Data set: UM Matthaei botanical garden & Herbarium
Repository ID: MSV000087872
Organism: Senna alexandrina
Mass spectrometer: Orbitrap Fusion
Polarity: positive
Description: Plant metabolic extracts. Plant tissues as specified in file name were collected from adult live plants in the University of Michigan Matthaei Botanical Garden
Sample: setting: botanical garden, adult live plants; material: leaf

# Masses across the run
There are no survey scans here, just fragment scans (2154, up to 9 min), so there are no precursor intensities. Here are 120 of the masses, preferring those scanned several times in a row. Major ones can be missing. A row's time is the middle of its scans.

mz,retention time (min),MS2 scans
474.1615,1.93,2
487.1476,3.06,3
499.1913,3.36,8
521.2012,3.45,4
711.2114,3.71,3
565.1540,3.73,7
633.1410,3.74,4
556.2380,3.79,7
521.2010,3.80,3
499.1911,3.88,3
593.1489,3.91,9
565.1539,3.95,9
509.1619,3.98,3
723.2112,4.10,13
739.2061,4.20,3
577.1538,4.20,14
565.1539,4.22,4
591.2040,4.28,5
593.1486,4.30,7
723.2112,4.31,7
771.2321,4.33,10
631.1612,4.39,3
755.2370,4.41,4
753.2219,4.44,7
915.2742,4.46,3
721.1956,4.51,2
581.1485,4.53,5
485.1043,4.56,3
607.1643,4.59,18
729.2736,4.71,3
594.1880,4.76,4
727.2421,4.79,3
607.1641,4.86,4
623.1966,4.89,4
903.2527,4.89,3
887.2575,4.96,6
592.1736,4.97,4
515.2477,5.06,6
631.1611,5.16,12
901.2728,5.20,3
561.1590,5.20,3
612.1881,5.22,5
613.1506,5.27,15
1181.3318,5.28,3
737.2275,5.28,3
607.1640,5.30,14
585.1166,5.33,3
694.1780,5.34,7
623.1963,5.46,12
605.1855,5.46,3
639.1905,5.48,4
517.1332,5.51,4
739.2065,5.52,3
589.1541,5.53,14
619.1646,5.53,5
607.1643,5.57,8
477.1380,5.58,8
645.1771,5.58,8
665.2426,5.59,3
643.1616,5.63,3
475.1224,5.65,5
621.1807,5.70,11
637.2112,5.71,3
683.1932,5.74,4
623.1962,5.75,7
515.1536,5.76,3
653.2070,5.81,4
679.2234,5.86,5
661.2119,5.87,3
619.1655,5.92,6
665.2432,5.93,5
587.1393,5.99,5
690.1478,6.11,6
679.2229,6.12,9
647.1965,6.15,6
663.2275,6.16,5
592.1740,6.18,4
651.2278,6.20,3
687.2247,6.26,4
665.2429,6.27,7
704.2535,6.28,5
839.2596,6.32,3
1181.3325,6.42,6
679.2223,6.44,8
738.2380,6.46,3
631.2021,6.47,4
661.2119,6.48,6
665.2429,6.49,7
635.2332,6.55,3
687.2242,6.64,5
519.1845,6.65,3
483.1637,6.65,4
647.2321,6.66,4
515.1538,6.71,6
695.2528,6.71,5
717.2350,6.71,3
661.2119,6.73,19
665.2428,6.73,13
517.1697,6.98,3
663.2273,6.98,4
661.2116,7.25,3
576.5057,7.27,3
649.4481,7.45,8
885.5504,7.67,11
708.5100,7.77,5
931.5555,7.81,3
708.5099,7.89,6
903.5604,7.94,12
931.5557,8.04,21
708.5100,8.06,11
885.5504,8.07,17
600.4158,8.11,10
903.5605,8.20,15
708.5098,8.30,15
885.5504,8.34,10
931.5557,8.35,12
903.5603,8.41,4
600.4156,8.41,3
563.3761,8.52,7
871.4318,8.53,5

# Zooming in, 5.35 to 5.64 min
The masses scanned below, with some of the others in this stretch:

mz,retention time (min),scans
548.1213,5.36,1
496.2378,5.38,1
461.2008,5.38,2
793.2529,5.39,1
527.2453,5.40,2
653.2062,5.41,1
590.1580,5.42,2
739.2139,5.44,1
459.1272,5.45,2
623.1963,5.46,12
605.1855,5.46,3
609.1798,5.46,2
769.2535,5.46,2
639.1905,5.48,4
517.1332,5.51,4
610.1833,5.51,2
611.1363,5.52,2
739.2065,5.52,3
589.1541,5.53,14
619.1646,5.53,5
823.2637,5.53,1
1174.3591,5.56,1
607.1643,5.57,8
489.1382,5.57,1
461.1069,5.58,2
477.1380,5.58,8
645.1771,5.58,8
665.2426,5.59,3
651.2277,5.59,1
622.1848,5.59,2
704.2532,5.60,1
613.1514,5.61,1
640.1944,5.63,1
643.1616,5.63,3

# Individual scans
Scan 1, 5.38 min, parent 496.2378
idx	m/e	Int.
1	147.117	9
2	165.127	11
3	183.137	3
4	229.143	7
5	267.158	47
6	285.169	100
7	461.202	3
Ion C21H38NO12+, likely [M+NH4]+ of C21H34O12; structure open.
Peak formulas, by exact mass:
147.117 C11H15+
165.127 C11H17O+
229.143 C12H21O4+
267.158 C15H23O4+
285.169 C15H25O5+

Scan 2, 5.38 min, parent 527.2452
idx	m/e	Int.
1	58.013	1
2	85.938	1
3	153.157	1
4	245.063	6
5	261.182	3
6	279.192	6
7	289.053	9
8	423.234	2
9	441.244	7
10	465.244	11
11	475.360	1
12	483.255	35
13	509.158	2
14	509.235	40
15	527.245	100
Ion C24H40NaO11+, likely [M+Na]+ of C24H40O11; structure open.
Peak formulas, by exact mass:
245.063 C8H14NaO7+
261.182 C15H26NaO2+
279.192 C15H28NaO3+
289.053 C9H14NaO9+
423.234 C21H36NaO7+
441.244 C21H38NaO8+
465.244 C23H38NaO8+
483.255 C23H40NaO9+
509.235 C24H38NaO10+
527.245 C24H40NaO11+ precursor

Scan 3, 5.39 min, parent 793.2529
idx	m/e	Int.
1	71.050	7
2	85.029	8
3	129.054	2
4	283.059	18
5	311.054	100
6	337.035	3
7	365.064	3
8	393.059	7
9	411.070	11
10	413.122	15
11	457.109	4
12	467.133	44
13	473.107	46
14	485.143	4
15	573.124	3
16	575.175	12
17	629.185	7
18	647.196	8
Small ions: 85.029 C4H5O2+, 71.050 C4H7O+. Formula: undetermined. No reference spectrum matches.

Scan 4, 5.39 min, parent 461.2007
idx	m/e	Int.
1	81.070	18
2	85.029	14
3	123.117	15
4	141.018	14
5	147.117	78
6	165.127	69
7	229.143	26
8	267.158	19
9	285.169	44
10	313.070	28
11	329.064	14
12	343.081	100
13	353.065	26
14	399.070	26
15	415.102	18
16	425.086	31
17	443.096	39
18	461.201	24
Appears at about the same time as scan 1, and the two masses fit one molecule, C21H34O12, as [M+NH4]+ there and [M+H-H2O]+ here. So this ion is probably C21H33O11+.

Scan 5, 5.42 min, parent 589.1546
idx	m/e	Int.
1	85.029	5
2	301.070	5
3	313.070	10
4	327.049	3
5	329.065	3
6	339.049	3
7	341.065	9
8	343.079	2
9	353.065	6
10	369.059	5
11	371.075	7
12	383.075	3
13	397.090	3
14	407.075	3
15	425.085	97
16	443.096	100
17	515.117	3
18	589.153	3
Ion C28H29O14+, likely [M+H]+ of C28H28O14; structure open.
Peak formulas, by exact mass:
85.029 C4H5O2+
301.070 C16H13O6+
341.065 C18H13O7+
353.065 C19H13O7+
371.075 C19H15O8+
425.085 C22H17O9+
443.096 C22H19O10+
589.153 C28H29O14+ precursor

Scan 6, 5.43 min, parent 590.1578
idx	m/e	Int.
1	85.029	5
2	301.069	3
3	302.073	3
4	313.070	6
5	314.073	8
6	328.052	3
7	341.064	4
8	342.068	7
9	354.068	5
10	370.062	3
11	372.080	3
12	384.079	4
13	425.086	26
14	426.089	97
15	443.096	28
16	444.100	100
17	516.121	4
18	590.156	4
Composition C28H29O14+; not identified further. What was isolated is the M+1 isotope of that ion.

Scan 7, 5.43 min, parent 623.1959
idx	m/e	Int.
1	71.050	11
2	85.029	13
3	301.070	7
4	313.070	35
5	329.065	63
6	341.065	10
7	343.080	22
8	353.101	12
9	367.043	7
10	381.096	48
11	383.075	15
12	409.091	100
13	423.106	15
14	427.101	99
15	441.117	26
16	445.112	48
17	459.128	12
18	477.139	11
Ion C29H35O15+, likely [M+H]+ of C29H34O15; structure open.
Peak formulas, by exact mass:
71.050 C4H7O+
85.029 C4H5O2+
301.070 C16H13O6+
329.065 C17H13O7+
341.065 C18H13O7+
343.080 C18H15O7+
353.101 C20H17O6+
381.096 C21H17O7+
383.075 C20H15O8+
427.101 C22H19O9+
441.117 C23H21O9+
445.112 C22H21O10+
459.128 C23H23O10+
477.139 C23H25O11+

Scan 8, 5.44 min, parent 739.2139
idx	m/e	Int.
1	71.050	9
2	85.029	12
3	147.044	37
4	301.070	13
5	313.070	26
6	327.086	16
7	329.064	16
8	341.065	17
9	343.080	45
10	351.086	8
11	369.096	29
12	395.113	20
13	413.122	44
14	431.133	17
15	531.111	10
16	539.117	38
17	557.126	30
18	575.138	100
Small ions: 85.029 C4H5O2+, 71.050 C4H7O+. Ranked ion formulas (unconfirmed): C39H35N2O13+, score 0.09. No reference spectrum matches.

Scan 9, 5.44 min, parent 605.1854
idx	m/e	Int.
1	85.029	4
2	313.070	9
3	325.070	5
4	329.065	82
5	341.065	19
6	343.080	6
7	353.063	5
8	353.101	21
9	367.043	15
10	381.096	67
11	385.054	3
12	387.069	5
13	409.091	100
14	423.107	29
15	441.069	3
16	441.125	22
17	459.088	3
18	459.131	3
Comes out with scan 7, and the two masses fit one molecule, C29H34O15, as [M+H]+ there and [M+H-H2O]+ here. The ion is then C29H33O14+.
Peak formulas, by exact mass:
325.070 C18H13O6+
329.065 C17H13O7+
341.065 C18H13O7+
343.080 C18H15O7+
353.101 C20H17O6+
367.043 C19H11O8+
381.096 C21H17O7+
409.091 C22H17O8+
423.107 C23H19O8+
441.125 C16H25O14+

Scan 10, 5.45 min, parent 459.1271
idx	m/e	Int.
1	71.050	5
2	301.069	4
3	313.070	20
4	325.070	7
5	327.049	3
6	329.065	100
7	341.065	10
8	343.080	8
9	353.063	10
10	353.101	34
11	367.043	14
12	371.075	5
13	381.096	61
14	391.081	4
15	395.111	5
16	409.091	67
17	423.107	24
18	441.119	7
Tentative composition C23H23O10+. Another ion of the same compound would help confirm this.
Peak formulas, by exact mass:
71.050 C4H7O+
325.070 C18H13O6+
329.065 C17H13O7+
341.065 C18H13O7+
343.080 C18H15O7+
353.101 C20H17O6+
371.075 C19H15O8+
381.096 C21H17O7+
391.081 C22H15O7+
395.111 C22H19O7+
409.091 C22H17O8+
423.107 C23H19O8+
441.119 C23H21O9+

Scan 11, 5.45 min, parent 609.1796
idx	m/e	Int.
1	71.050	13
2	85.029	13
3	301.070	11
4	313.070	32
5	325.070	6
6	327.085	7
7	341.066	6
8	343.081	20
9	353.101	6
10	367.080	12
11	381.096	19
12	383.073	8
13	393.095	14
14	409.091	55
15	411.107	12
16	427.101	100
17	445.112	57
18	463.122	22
Tentatively COc1cc2oc(-c3ccc(O)c(O)c3)cc(=O)c2c(O)c1C1OC(CO)C(O)C(O)C1OC1OC(C)C(O)C(O)C1O or a related isomer (C28H32O15, [M+H]+). Likely class: Flavonoids.
Peak formulas, by exact mass:
71.050 C4H7O+
85.029 C4H5O2+
301.070 C16H13O6+
325.070 C18H13O6+
327.085 C18H15O6+
341.066 C18H13O7+
343.081 C18H15O7+
353.101 C20H17O6+
367.080 C20H15O7+
381.096 C21H17O7+
411.107 C22H19O8+
427.101 C22H19O9+
445.112 C22H21O10+
463.122 C22H23O11+

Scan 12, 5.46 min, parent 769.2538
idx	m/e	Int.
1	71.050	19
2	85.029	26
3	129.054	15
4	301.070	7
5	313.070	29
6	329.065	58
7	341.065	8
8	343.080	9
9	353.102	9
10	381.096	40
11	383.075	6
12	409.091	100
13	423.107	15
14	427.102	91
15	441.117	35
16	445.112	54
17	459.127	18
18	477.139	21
Ion C35H45O19+, likely [M+H]+ of C35H44O19; structure open.
Peak formulas, by exact mass:
71.050 C4H7O+
85.029 C4H5O2+
129.054 C6H9O3+
301.070 C16H13O6+
329.065 C17H13O7+
341.065 C18H13O7+
343.080 C18H15O7+
353.102 C20H17O6+
381.096 C21H17O7+
383.075 C20H15O8+
409.091 C22H17O8+
423.107 C23H19O8+
427.102 C22H19O9+
441.117 C23H21O9+
445.112 C22H21O10+
459.127 C23H23O10+
477.139 C23H25O11+

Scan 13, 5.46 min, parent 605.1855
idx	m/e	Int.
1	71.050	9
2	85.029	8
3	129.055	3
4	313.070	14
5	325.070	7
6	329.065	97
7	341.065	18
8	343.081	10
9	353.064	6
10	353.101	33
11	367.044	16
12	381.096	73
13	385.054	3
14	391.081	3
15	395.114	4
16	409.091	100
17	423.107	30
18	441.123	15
Comes out with scan 7, and together they fit one molecule, C29H34O15, as [M+H]+ there and [M+H-H2O]+ here. That would make the ion C29H33O14+.
Peak formulas, by exact mass:
71.050 C4H7O+
85.029 C4H5O2+
325.070 C18H13O6+
329.065 C17H13O7+
341.065 C18H13O7+
343.081 C18H15O7+
353.101 C20H17O6+
367.044 C19H11O8+
381.096 C21H17O7+
409.091 C22H17O8+
423.107 C23H19O8+
441.123 C16H25O14+

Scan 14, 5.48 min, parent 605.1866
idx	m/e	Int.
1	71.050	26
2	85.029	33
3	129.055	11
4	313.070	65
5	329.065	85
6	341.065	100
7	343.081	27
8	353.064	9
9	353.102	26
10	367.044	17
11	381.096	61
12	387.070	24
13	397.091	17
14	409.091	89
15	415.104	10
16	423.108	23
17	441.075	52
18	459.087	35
Comes out with scan 7, and the two masses fit one molecule, C29H34O15, as [M+H]+ there and [M+H-H2O]+ here. So this ion is probably C29H33O14+.
Peak formulas, by exact mass:
71.050 C4H7O+
85.029 C4H5O2+
129.055 C6H9O3+
329.065 C17H13O7+
341.065 C18H13O7+
343.081 C18H15O7+
353.102 C20H17O6+
367.044 C19H11O8+
381.096 C21H17O7+
387.070 C19H15O9+
397.091 C21H17O8+
409.091 C22H17O8+
415.104 C21H19O9+
423.108 C23H19O8+

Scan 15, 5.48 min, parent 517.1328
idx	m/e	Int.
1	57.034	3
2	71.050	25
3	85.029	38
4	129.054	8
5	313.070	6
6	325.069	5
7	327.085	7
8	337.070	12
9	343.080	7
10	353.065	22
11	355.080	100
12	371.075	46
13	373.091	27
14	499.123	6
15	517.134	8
Composition C25H25O12+; not identified further.
Peak formulas, by exact mass:
71.050 C4H7O+
85.029 C4H5O2+
129.054 C6H9O3+
325.069 C18H13O6+
327.085 C18H15O6+
337.070 C19H13O6+
343.080 C18H15O7+
353.065 C19H13O7+
355.080 C19H15O7+
371.075 C19H15O8+
373.091 C19H17O8+
499.123 C25H23O11+
517.134 C25H25O12+ precursor

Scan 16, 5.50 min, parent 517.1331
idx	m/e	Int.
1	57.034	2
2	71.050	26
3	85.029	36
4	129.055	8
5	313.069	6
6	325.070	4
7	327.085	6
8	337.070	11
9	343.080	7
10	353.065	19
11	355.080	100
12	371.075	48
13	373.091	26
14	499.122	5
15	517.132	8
Composition C25H25O12+; not identified further.
Peak formulas, by exact mass:
71.050 C4H7O+
85.029 C4H5O2+
129.055 C6H9O3+
325.070 C18H13O6+
327.085 C18H15O6+
337.070 C19H13O6+
343.080 C18H15O7+
353.065 C19H13O7+
355.080 C19H15O7+
371.075 C19H15O8+
373.091 C19H17O8+
499.122 C25H23O11+
517.132 C25H25O12+ precursor

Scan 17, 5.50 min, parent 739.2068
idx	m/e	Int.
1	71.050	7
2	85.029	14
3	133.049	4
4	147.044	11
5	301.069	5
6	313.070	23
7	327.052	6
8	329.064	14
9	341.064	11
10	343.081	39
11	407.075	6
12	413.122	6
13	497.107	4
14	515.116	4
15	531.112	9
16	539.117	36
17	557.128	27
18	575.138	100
Ion C33H39O19+, likely [M+H]+ of C33H38O19; structure open.
Peak formulas, by exact mass:
71.050 C4H7O+
85.029 C4H5O2+
133.049 C5H9O4+
147.044 C9H7O2+
301.069 C16H13O6+
327.052 C17H11O7+
341.064 C18H13O7+
343.081 C18H15O7+
407.075 C22H15O8+
413.122 C22H21O8+
497.107 C25H21O11+
515.116 C25H23O12+
531.112 C25H23O13+
557.128 C27H25O13+
575.138 C27H27O14+

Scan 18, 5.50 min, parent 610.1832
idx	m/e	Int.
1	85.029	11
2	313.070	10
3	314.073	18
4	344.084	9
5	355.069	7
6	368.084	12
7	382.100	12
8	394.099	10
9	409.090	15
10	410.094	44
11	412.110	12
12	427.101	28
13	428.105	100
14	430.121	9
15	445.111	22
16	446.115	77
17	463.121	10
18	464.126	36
Tentative composition C28H33O15+. What was isolated is the M+1 isotope of that ion.

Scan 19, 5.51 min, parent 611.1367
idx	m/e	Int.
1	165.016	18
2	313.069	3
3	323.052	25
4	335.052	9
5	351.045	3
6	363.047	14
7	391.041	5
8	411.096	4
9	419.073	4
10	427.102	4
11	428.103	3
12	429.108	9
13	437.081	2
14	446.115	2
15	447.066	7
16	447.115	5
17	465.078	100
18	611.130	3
Comes out with scan 5, and the two masses fit one molecule, C28H28O14, as [M+H]+ there and [M+Na]+ here. That would make the ion C28H28NaO14+.
Peak formulas, by exact mass:
165.016 C6H6NaO4+
323.052 C16H12NaO6+
335.052 C17H12NaO6+
363.047 C18H12NaO7+
391.041 C19H12NaO8+
419.073 C21H16NaO8+
447.115 C18H23O13+
465.078 C22H18NaO10+

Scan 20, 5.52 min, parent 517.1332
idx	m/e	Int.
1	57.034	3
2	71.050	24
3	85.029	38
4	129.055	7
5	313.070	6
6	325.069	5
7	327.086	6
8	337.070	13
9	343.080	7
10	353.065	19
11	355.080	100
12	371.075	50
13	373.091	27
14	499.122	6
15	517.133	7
Composition C25H25O12+; not identified further.
Peak formulas, by exact mass:
71.050 C4H7O+
85.029 C4H5O2+
129.055 C6H9O3+
327.086 C18H15O6+
337.070 C19H13O6+
343.080 C18H15O7+
353.065 C19H13O7+
355.080 C19H15O7+
371.075 C19H15O8+
373.091 C19H17O8+
499.122 C25H23O11+
517.133 C25H25O12+ precursor

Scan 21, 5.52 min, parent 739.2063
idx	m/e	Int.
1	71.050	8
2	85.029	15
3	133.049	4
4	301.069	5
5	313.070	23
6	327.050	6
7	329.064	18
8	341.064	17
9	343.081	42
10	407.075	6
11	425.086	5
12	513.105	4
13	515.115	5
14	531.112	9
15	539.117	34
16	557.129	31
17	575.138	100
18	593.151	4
Ion C33H39O19+, likely [M+H]+ of C33H38O19; structure open.
Peak formulas, by exact mass:
71.050 C4H7O+
85.029 C4H5O2+
133.049 C5H9O4+
327.050 C17H11O7+
329.064 C17H13O7+
341.064 C18H13O7+
343.081 C18H15O7+
407.075 C22H15O8+
425.086 C22H17O9+
531.112 C25H23O13+
557.129 C27H25O13+
575.138 C27H27O14+

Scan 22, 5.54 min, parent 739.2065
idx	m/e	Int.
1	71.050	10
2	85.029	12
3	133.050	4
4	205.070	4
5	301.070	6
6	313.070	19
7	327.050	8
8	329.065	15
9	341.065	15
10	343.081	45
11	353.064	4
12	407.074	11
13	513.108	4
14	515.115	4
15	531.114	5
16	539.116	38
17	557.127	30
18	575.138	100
Ion C33H39O19+, likely [M+H]+ of C33H38O19; structure open.
Peak formulas, by exact mass:
71.050 C4H7O+
85.029 C4H5O2+
133.050 C5H9O4+
205.070 C8H13O6+
301.070 C16H13O6+
327.050 C17H11O7+
329.065 C17H13O7+
341.065 C18H13O7+
343.081 C18H15O7+
531.114 C25H23O13+
557.127 C27H25O13+
575.138 C27H27O14+

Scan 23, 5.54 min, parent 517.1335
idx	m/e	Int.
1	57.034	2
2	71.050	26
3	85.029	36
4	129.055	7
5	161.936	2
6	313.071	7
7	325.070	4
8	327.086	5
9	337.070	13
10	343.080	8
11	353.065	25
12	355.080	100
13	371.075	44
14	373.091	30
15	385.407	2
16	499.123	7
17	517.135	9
Composition C25H25O12+; not identified further.
Peak formulas, by exact mass:
71.050 C4H7O+
85.029 C4H5O2+
129.055 C6H9O3+
327.086 C18H15O6+
337.070 C19H13O6+
343.080 C18H15O7+
353.065 C19H13O7+
355.080 C19H15O7+
371.075 C19H15O8+
373.091 C19H17O8+
499.123 C25H23O11+
517.135 C25H25O12+ precursor

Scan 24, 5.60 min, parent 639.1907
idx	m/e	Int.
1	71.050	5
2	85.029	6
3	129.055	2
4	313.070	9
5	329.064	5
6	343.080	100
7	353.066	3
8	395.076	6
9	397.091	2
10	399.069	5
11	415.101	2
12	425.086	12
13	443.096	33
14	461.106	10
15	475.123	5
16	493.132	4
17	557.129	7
Ion C29H35O16+, likely [M+H]+ of C29H34O16; structure open.
Peak formulas, by exact mass:
71.050 C4H7O+
85.029 C4H5O2+
343.080 C18H15O7+
443.096 C22H19O10+
461.106 C22H21O11+
475.123 C23H23O11+
557.129 C27H25O13+

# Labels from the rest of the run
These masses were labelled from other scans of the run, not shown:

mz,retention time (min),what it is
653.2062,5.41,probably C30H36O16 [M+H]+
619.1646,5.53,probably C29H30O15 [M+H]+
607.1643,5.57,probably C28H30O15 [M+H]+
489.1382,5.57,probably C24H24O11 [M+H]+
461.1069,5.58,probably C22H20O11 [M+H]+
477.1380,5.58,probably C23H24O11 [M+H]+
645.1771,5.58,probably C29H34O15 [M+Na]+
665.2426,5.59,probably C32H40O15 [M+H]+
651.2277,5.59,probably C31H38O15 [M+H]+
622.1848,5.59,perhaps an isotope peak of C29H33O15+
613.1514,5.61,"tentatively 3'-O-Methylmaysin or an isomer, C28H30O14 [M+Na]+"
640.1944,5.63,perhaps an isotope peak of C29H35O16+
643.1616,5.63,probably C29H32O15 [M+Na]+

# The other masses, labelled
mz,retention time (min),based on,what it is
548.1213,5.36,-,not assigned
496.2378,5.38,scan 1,probably C21H34O12 [M+NH4]+
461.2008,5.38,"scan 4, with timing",probably [M+H-H2O]+ of the molecule that gives 496.2378 (C21H34O12)
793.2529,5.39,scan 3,not assigned
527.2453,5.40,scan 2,probably C24H40O11 [M+Na]+
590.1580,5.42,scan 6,perhaps an isotope peak of C28H29O14+
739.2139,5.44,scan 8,not assigned
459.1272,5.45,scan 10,tentatively C23H23O10+
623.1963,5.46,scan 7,probably C29H34O15 [M+H]+
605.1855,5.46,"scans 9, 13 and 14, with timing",probably [M+H-H2O]+ of the molecule that gives 623.1963 (C29H34O15)
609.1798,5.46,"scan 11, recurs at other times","tentatively COc1cc2oc(-c3ccc(O)c(O)c3)cc(=O)c2c(O)c1C1OC(CO)C(O)C(O)C1OC1OC(C)C(O)C(O)C1O or an isomer, C28H32O15 [M+H]+ (perhaps background, or a peak's tail)"
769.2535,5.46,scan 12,probably C35H44O19 [M+H]+
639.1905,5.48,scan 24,probably C29H34O16 [M+H]+
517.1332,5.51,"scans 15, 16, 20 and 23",C25H25O12+
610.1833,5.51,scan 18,perhaps an isotope peak of C28H33O15+
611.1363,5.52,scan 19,tentatively C28H28NaO14+
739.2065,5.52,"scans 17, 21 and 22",probably C33H38O19 [M+H]+
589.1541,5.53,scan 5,probably C28H28O14 [M+H]+
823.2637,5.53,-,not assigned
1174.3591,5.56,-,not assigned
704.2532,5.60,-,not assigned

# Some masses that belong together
- At 5.38 min, 2 masses probably come from one molecule, C21H34O12: 496.2378 [M+NH4]+ and 461.2008 [M+H-H2O]+.
- At 5.46 min, 2 masses probably come from one molecule, C29H34O15: 623.1963 [M+H]+ and 605.1855 [M+H-H2O]+.